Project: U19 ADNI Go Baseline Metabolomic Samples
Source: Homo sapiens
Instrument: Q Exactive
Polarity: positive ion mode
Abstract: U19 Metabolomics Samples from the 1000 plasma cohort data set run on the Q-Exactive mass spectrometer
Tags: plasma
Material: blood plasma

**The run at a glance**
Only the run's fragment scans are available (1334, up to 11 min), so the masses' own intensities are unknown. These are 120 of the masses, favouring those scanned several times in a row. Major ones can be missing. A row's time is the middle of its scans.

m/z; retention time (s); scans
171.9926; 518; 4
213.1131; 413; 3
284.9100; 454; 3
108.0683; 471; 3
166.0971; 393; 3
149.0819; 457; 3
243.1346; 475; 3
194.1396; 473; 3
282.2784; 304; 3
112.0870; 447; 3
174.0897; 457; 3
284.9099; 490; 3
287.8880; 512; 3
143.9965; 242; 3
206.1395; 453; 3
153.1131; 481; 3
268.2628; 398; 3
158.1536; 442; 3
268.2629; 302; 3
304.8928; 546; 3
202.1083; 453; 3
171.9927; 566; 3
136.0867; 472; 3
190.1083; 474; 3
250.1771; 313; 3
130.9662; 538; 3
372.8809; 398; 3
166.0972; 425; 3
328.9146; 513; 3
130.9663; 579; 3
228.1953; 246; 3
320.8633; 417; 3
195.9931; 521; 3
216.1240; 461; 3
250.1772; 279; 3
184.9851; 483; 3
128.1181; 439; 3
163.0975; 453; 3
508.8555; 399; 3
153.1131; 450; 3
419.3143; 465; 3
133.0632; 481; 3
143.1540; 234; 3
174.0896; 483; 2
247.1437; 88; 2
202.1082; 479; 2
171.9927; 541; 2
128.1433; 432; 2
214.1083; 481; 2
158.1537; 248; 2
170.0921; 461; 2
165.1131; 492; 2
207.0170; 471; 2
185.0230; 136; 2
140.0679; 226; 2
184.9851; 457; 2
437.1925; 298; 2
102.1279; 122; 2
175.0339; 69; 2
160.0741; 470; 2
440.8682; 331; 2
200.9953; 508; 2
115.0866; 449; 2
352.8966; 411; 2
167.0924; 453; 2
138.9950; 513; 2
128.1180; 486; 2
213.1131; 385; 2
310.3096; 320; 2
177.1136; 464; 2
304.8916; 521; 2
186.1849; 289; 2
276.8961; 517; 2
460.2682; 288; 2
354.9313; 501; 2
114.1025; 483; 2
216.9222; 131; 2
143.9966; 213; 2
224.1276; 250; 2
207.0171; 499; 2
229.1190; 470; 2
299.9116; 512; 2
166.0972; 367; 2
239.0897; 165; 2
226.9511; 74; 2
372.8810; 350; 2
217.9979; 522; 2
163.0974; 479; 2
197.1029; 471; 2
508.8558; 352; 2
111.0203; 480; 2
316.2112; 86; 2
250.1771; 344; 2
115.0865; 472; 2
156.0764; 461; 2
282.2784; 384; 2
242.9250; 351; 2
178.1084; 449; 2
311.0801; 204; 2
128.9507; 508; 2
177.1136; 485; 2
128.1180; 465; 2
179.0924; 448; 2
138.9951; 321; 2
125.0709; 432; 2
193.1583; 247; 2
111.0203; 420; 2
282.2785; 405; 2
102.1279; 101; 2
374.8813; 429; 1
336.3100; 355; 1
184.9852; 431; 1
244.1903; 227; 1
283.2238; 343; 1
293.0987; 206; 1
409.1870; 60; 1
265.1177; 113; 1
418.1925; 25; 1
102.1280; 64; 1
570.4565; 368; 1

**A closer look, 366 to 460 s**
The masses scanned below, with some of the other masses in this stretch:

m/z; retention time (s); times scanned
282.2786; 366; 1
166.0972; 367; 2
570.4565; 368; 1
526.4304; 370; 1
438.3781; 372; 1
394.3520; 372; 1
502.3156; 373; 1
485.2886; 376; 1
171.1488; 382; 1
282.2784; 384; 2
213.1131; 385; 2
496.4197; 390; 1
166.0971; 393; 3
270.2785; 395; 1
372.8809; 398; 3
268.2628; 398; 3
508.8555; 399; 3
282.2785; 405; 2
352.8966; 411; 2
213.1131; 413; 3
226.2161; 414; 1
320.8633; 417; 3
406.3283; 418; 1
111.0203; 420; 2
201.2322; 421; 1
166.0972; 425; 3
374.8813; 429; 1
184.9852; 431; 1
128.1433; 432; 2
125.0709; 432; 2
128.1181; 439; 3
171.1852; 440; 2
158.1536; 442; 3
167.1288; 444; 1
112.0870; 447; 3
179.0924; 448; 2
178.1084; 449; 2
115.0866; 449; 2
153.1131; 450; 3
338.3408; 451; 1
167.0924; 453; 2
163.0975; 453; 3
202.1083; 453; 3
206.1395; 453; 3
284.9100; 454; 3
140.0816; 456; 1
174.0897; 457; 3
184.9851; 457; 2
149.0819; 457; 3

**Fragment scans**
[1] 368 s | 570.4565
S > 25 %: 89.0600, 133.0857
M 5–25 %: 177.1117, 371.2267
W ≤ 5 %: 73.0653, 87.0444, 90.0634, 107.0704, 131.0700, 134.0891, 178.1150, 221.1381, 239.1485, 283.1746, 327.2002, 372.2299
C29H64NO9+; most likely C29H60O9 as [M+NH4]+. No structure assigned. Class: Organooxygen compounds.
Possible structures for C29H60O9 [M+NH4]+ (probability): CCCCCCCCCCCC(C)OCCOCCOCCOCCOCCOCCOCCOCCO 0.26 | CCCCCCCCCCCCCOCCOCCOCCOCCOCCOCCOCCOCCO 0.14 | CCCCCCCCCCC(CC)OCCOCCOCCOCCOCCOCCOCCOCCO (in silico) 0.04 | CCCCCCC(CCCCCC)OCCOCCOCCOCCOCCOCCOCCOCCO (in silico) 0.03 | something else 0.53
Peak formulas, by exact mass: 371.2267 = C16H35O9+ | 177.1117 = C8H17O4+ | 133.0857 = C6H13O3+ | 89.0600 = C4H9O2+ | 87.0444 = C4H7O2+

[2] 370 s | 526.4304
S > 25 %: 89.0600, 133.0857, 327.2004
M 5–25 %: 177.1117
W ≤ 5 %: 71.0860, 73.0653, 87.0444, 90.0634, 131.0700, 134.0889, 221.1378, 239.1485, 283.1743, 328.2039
C27H60NO8+; most likely C27H56O8 as [M+NH4]+. No structure assigned. Class: Organooxygen compounds.
Possible structures for C27H56O8 [M+NH4]+ (probability): CCCCCCCCCCCCCOCCOCCOCCOCCOCCOCCOCCO 0.19 | CCCCCCCCCCCC(C)OCCOCCOCCOCCOCCOCCOCCO (in silico) 0.10 | something else 0.71
Peak formulas, by exact mass: 327.2004 = C14H31O8+

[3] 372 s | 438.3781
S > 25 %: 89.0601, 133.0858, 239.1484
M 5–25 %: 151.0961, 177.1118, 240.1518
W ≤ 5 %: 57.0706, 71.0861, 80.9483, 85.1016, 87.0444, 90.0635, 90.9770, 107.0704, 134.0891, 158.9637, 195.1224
C23H52NO6+; most likely C23H48O6 as [M+NH4]+. No structure assigned. Class: Organooxygen compounds.
Possible structures for C23H48O6 [M+NH4]+ (probability): 2-[2-[2-[2-(2-tridecoxyethoxy)ethoxy]ethoxy]ethoxy]ethanol, CCCCCCCCCCCCCOCCOCCOCCOCCOCCO 0.13 | CCCCCCCCCCCC(C)OCCOCCOCCOCCOCCO (in silico) 0.08 | CCCCCCCC(CCCCC)OCCOCCOCCOCCOCCO 0.03 | something else 0.76
Peak formulas, by exact mass: 239.1484 = C10H23O6+ | 195.1224 = C8H19O5+ | 151.0961 = C6H15O4+

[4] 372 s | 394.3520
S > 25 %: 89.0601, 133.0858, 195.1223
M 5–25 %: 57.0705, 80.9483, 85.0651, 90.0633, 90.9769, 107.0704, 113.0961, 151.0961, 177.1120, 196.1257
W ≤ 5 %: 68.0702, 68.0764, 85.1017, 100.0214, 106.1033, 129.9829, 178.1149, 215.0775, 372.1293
C21H48NO5+; most likely C21H44O5 as [M+NH4]+. No structure assigned. Class: Organooxygen compounds.
Possible structures for C21H44O5 [M+NH4]+ (probability): 2-[2-[2-(2-tridecoxyethoxy)ethoxy]ethoxy]ethanol, CCCCCCCCCCCCCOCCOCCOCCOCCO 0.13 | 2-[2-[2-(2-tridecan-7-yloxyethoxy)ethoxy]ethoxy]ethanol, CCCCCCC(CCCCCC)OCCOCCOCCOCCO 0.06 | CCCCCCCCCCCC(C)OCCOCCOCCOCCO (in silico) 0.04 | something else 0.77
Peak formulas, by exact mass: 195.1223 = C8H19O5+ | 151.0961 = C6H15O4+ | 113.0961 = C7H13O+ | 107.0704 = C4H11O3+ | 85.1017 = C6H13+ | 85.0651 = C5H9O+ | 57.0705 = C4H9+

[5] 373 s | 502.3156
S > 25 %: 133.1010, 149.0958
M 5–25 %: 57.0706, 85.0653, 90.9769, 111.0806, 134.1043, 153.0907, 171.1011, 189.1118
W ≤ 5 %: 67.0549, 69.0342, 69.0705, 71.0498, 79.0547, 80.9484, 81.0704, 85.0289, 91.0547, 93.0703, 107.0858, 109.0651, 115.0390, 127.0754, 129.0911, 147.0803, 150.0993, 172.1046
[M+NH4]+ of C29H40O6; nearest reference CCCc1ccc(C2OC(C(O)CO)C3OC(c4ccc(CCC)cc4)OC(CCC)C3O2)cc1, or a close isomer. Compound class: Benzenoids > Benzene and substituted derivatives.
Peak formulas, by exact mass: 189.1118 = C9H17O4+ | 171.1011 = C9H15O3+ | 153.0907 = C9H13O2+ | 149.0958 = C10H13O+ | 147.0803 = C10H11O+ | 133.1010 = C10H13+ | 109.0651 = C7H9O+ | 91.0547 = C7H7+ | 85.0653 = C5H9O+ | 79.0547 = C6H7+

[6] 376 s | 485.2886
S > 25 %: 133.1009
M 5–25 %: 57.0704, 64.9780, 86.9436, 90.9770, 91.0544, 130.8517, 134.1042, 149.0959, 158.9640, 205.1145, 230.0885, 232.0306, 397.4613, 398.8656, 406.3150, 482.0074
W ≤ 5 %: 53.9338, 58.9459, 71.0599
Comes out with scan 5, and together they fit one molecule, C29H40O6, as [M+NH4]+ there and [M+H]+ here. Likely CCCc1ccc(C2OC(C(O)CO)C3OC(c4ccc(CCC)cc4)OC(CCC)C3O2)cc1 (C29H40O6, [M+H]+). Class: Benzene and substituted derivatives.
Possible structures for C29H40O6 [M+H]+ (probability): CCCc1ccc(C2OC(C(O)CO)C3OC(c4ccc(CCC)cc4)OC(CCC)C3O2)cc1 0.80 | something else 0.20
Peak formulas, by exact mass: 149.0959 = C10H13O+ | 133.1009 = C10H13+ | 91.0544 = C7H7+ benzyl/tropylium | 57.0704 = C4H9+

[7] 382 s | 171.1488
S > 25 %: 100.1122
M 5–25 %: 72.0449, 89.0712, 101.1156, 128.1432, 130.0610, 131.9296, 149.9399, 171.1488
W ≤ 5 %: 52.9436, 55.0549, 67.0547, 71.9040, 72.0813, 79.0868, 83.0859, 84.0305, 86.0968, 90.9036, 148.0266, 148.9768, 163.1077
C9H19N2O+; most likely C9H18N2O as [M+H]+. No structure assigned.
Possible structures for C9H18N2O [M+H]+ (probability): 2-amino-N-cyclohexylpropanamide, CC(N)C(=O)NC1CCCCC1 0.21 | something else 0.79
Peak formulas, by exact mass: 171.1488 = precursor | 128.1432 = C8H18N+ | 100.1122 = C6H14N+ | 89.0712 = C3H9N2O+ | 83.0859 = C6H11+ | 72.0813 = C4H10N+ | 72.0449 = C3H6NO+

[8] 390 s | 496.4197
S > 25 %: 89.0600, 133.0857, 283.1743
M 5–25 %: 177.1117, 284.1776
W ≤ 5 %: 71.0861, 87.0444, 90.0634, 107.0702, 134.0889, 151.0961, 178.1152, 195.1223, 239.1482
C26H58NO7+; most likely C26H54O7 as [M+NH4]+. No structure assigned. Class: Organooxygen compounds.
Peak formulas, by exact mass: 283.1743 = C12H27O7+ | 195.1223 = C8H19O5+

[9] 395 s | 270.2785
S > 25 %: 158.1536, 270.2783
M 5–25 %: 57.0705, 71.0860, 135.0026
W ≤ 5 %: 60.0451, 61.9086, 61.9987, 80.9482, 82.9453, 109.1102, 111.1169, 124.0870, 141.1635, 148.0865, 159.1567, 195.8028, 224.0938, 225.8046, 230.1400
C17H36NO+; most likely C17H35NO as [M+H]+. No structure assigned.
Possible structures for C17H35NO [M+H]+ (probability): N,N-bis(2-ethylhexyl)formamide, CCCCC(CC)CN(C=O)CC(CC)CCCC 0.24 | N-octylnonanamide, CCCCCCCCNC(=O)CCCCCCCC 0.06 | N,N-dioctylformamide, CCCCCCCCN(C=O)CCCCCCCC 0.04 | something else 0.66
Peak formulas, by exact mass: 270.2783 = precursor | 158.1536 = C9H20NO+ | 141.1635 = C10H21+ | 111.1169 = C8H15+ | 71.0860 = C5H11+ | 60.0451 = C2H6NO+ | 57.0705 = C4H9+

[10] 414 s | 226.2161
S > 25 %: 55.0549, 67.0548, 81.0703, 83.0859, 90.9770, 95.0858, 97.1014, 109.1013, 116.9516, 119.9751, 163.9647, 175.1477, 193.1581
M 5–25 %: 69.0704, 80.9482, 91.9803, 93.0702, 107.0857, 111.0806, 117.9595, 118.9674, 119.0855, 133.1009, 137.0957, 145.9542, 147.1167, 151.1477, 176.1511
Ion formula C14H28NO+; adduct and structure open.
Peak formulas, by exact mass: 151.1477 = C11H19+ | 119.0855 = C9H11+ | 111.0806 = C7H11O+ | 109.1013 = C8H13+ | 107.0857 = C8H11+ | 97.1014 = C7H13+ | 95.0858 = C7H11+ | 93.0702 = C7H9+ | 83.0859 = C6H11+ | 81.0703 = C6H9+ | 69.0704 = C5H9+ | 67.0548 = C5H7+ | 55.0549 = C4H7+

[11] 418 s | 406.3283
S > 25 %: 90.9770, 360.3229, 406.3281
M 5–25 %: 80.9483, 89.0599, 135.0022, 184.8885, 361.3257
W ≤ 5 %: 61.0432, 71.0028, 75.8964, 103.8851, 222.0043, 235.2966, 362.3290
C23H45NNaO3+; most likely C23H45NO3 as [M+Na]+. No structure assigned. Another ion of the same compound would help confirm this.
Peak formulas, by exact mass: 406.3281 = precursor | 360.3229 = C22H43NNaO+

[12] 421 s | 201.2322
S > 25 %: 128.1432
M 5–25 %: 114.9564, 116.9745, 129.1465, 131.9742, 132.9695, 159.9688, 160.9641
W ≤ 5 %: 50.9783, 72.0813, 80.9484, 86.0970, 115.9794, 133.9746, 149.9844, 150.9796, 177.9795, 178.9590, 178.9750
C12H29N2+; most likely C12H28N2 as [M+H]+. No structure assigned. Class: Organonitrogen compounds.
Possible structures for C12H28N2 [M+H]+ (probability): N,N,N',N'-tetraethylbutane-1,4-diamine, CCN(CC)CCCCN(CC)CC 0.34 | something else 0.66
Peak formulas, by exact mass: 128.1432 = C8H18N+

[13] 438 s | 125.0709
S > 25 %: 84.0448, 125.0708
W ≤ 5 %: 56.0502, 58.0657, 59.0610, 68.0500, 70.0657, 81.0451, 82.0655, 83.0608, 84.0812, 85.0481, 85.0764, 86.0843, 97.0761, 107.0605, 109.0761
Ion formula C6H9N2O+; adduct and structure open.
Peak formulas, by exact mass: 125.0708 = precursor | 107.0605 = C6H7N2+ | 84.0448 = C4H6NO+ | 83.0608 = C4H7N2+ | 82.0655 = C5H8N+ | 81.0451 = C4H5N2+ | 68.0500 = C4H6N+ | 59.0610 = C2H7N2+

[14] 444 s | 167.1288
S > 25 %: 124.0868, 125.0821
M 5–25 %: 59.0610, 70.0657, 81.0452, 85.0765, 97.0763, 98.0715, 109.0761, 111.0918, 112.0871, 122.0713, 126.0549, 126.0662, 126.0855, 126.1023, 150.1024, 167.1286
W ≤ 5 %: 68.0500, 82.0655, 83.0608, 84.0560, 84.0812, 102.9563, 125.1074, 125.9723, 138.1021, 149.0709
Ion formula C8H15N4+; adduct and structure open.
Peak formulas, by exact mass: 167.1286 = precursor | 150.1024 = C8H12N3+ | 126.1023 = C6H12N3+ | 125.0821 = C5H9N4+ | 124.0868 = C6H10N3+ | 122.0713 = C6H8N3+ | 112.0871 = C5H10N3+ | 111.0918 = C6H11N2+ | 109.0761 = C6H9N2+ | 98.0715 = C4H8N3+ | 97.0763 = C5H9N2+ | 85.0765 = C4H9N2+ | 84.0812 = C5H10N+ | 83.0608 = C4H7N2+ | 81.0452 = C4H5N2+ | 70.0657 = C4H8N+ | 59.0610 = C2H7N2+

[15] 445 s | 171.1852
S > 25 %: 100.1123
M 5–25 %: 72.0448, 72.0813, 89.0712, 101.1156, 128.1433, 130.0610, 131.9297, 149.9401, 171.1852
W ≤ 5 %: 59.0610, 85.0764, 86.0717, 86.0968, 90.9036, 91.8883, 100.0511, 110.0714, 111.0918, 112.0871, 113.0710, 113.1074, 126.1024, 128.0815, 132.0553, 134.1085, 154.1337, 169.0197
C10H23N2+; most likely C10H22N2 as [M+H]+. No structure assigned.
Peak formulas, by exact mass: 171.1852 = precursor | 128.1433 = C8H18N+ | 113.1074 = C6H13N2+ | 100.1123 = C6H14N+ | 72.0813 = C4H10N+

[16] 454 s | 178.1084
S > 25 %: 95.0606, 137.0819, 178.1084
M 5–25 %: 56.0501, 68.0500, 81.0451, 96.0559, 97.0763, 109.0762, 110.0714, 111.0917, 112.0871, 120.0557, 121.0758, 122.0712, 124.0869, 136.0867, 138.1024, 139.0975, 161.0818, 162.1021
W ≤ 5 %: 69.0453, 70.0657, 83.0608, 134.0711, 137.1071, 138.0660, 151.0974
Ion formula C8H12N5+; adduct and structure open.
Peak formulas, by exact mass: 178.1084 = precursor | 161.0818 = C8H9N4+ | 151.0974 = C7H11N4+ | 139.0975 = C6H11N4+ | 138.1024 = C7H12N3+ | 137.0819 = C6H9N4+ | 136.0867 = C7H10N3+ | 134.0711 = C7H8N3+ | 124.0869 = C6H10N3+ | 122.0712 = C6H8N3+ | 121.0758 = C7H9N2+ | 120.0557 = C6H6N3+ | 112.0871 = C5H10N3+ | 111.0917 = C6H11N2+ | 110.0714 = C5H8N3+ | 109.0762 = C6H9N2+ | 97.0763 = C5H9N2+ | 96.0559 = C4H6N3+ | 95.0606 = C5H7N2+ | 83.0608 = C4H7N2+ | 81.0451 = C4H5N2+ | 70.0657 = C4H8N+ | 69.0453 = C3H5N2+ | 68.0500 = C4H6N+ | 56.0501 = C3H6N+

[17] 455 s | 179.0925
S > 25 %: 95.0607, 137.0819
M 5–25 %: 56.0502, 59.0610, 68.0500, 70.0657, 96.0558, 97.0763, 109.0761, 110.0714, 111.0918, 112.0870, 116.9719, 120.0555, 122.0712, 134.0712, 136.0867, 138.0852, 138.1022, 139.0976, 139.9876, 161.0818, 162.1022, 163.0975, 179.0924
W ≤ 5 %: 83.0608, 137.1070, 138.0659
Ion formula C8H11N4O+; adduct and structure open.
Peak formulas, by exact mass: 179.0924 = precursor | 161.0818 = C8H9N4+ | 138.0659 = C6H8N3O+ | 137.0819 = C6H9N4+ | 136.0867 = C7H10N3+ | 134.0712 = C7H8N3+ | 122.0712 = C6H8N3+ | 120.0555 = C6H6N3+ | 112.0870 = C5H10N3+ | 111.0918 = C6H11N2+ | 110.0714 = C5H8N3+ | 109.0761 = C6H9N2+ | 97.0763 = C5H9N2+ | 96.0558 = C4H6N3+ | 95.0607 = C5H7N2+ | 83.0608 = C4H7N2+ | 70.0657 = C4H8N+ | 68.0500 = C4H6N+ | 59.0610 = C2H7N2+ | 56.0502 = C3H6N+

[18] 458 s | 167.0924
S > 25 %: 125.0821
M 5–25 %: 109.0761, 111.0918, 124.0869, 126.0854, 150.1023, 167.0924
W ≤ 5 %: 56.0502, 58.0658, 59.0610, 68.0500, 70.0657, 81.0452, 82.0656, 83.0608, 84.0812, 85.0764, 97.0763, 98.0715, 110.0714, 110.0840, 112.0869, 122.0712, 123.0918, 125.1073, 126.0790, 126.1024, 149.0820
C7H11N4O+; most likely C7H10N4O as [M+H]+. No structure assigned. Class: Organonitrogen compounds.
Possible structures for C7H10N4O [M+H]+ (probability): CC(=O)Nc1nc(C)nc(C)n1 (in silico) 0.06 | CC(=O)Nc1nnc(C)c(C)n1 (in silico) 0.05 | N-[6-(methylamino)pyrimidin-4-yl]acetamide, CNc1cc(NC(C)=O)ncn1 0.04 | something else 0.85
Peak formulas, by exact mass: 167.0924 = precursor | 125.0821 = C5H9N4+ | 124.0869 = C6H10N3+ | 111.0918 = C6H11N2+ | 109.0761 = C6H9N2+ | 59.0610 = C2H7N2+

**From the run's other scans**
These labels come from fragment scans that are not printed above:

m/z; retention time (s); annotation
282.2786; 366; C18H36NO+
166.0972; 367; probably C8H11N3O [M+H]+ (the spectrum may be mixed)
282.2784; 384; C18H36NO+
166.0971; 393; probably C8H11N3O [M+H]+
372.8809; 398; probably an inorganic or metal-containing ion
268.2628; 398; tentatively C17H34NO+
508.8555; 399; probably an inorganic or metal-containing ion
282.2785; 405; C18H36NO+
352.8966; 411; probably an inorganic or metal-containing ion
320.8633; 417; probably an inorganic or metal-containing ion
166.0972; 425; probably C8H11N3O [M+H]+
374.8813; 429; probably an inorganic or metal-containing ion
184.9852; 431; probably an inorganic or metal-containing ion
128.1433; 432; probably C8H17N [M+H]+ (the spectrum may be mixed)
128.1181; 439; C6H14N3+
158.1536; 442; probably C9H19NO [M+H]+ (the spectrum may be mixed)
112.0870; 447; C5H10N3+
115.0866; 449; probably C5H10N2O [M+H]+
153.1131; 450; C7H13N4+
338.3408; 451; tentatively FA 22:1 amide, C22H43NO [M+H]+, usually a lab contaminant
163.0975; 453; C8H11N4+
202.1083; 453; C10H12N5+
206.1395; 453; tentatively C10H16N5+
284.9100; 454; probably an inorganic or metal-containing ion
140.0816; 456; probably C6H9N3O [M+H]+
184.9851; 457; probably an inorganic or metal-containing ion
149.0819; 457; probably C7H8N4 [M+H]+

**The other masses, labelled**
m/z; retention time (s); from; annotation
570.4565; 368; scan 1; probably C29H60O9 [M+NH4]+, in a PEG-type series, so probably a contaminant
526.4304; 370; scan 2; probably C27H56O8 [M+NH4]+, in a PEG-type series, so probably a contaminant
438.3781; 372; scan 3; probably C23H48O6 [M+NH4]+, in a PEG-type series, so probably a contaminant
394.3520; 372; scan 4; probably C21H44O5 [M+NH4]+, in a PEG-type series, so probably a contaminant
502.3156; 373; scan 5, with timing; probably [M+NH4]+ of the molecule that gives 485.2886 (C29H40O6)
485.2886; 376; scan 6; likely CCCc1ccc(C2OC(C(O)CO)C3OC(c4ccc(CCC)cc4)OC(CCC)C3O2)cc1, C29H40O6 [M+H]+
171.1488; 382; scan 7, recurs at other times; probably C9H18N2O [M+H]+ (perhaps background, or a peak's tail)
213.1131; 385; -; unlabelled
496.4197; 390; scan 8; probably C26H54O7 [M+NH4]+, in a PEG-type series, so probably a contaminant
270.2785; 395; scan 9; probably C17H35NO [M+H]+
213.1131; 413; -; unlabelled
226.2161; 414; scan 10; C14H28NO+
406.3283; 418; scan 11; probably C23H45NO3 [M+Na]+
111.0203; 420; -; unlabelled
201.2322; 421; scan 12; probably C12H28N2 [M+H]+
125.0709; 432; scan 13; C6H9N2O+
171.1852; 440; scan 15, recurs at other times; probably C10H22N2 [M+H]+ (perhaps background, or a peak's tail)
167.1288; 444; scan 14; C8H15N4+
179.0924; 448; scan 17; C8H11N4O+
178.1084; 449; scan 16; C8H12N5+
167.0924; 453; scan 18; probably C7H10N4O [M+H]+
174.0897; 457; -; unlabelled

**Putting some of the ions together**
- At 376 s, 2 masses probably come from one molecule, likely CCCc1ccc(C2OC(C(O)CO)C3OC(c4ccc(CCC)cc4)OC(CCC)C3O2)cc1 (C29H40O6): 485.2886 [M+H]+ and 502.3156 [M+NH4]+.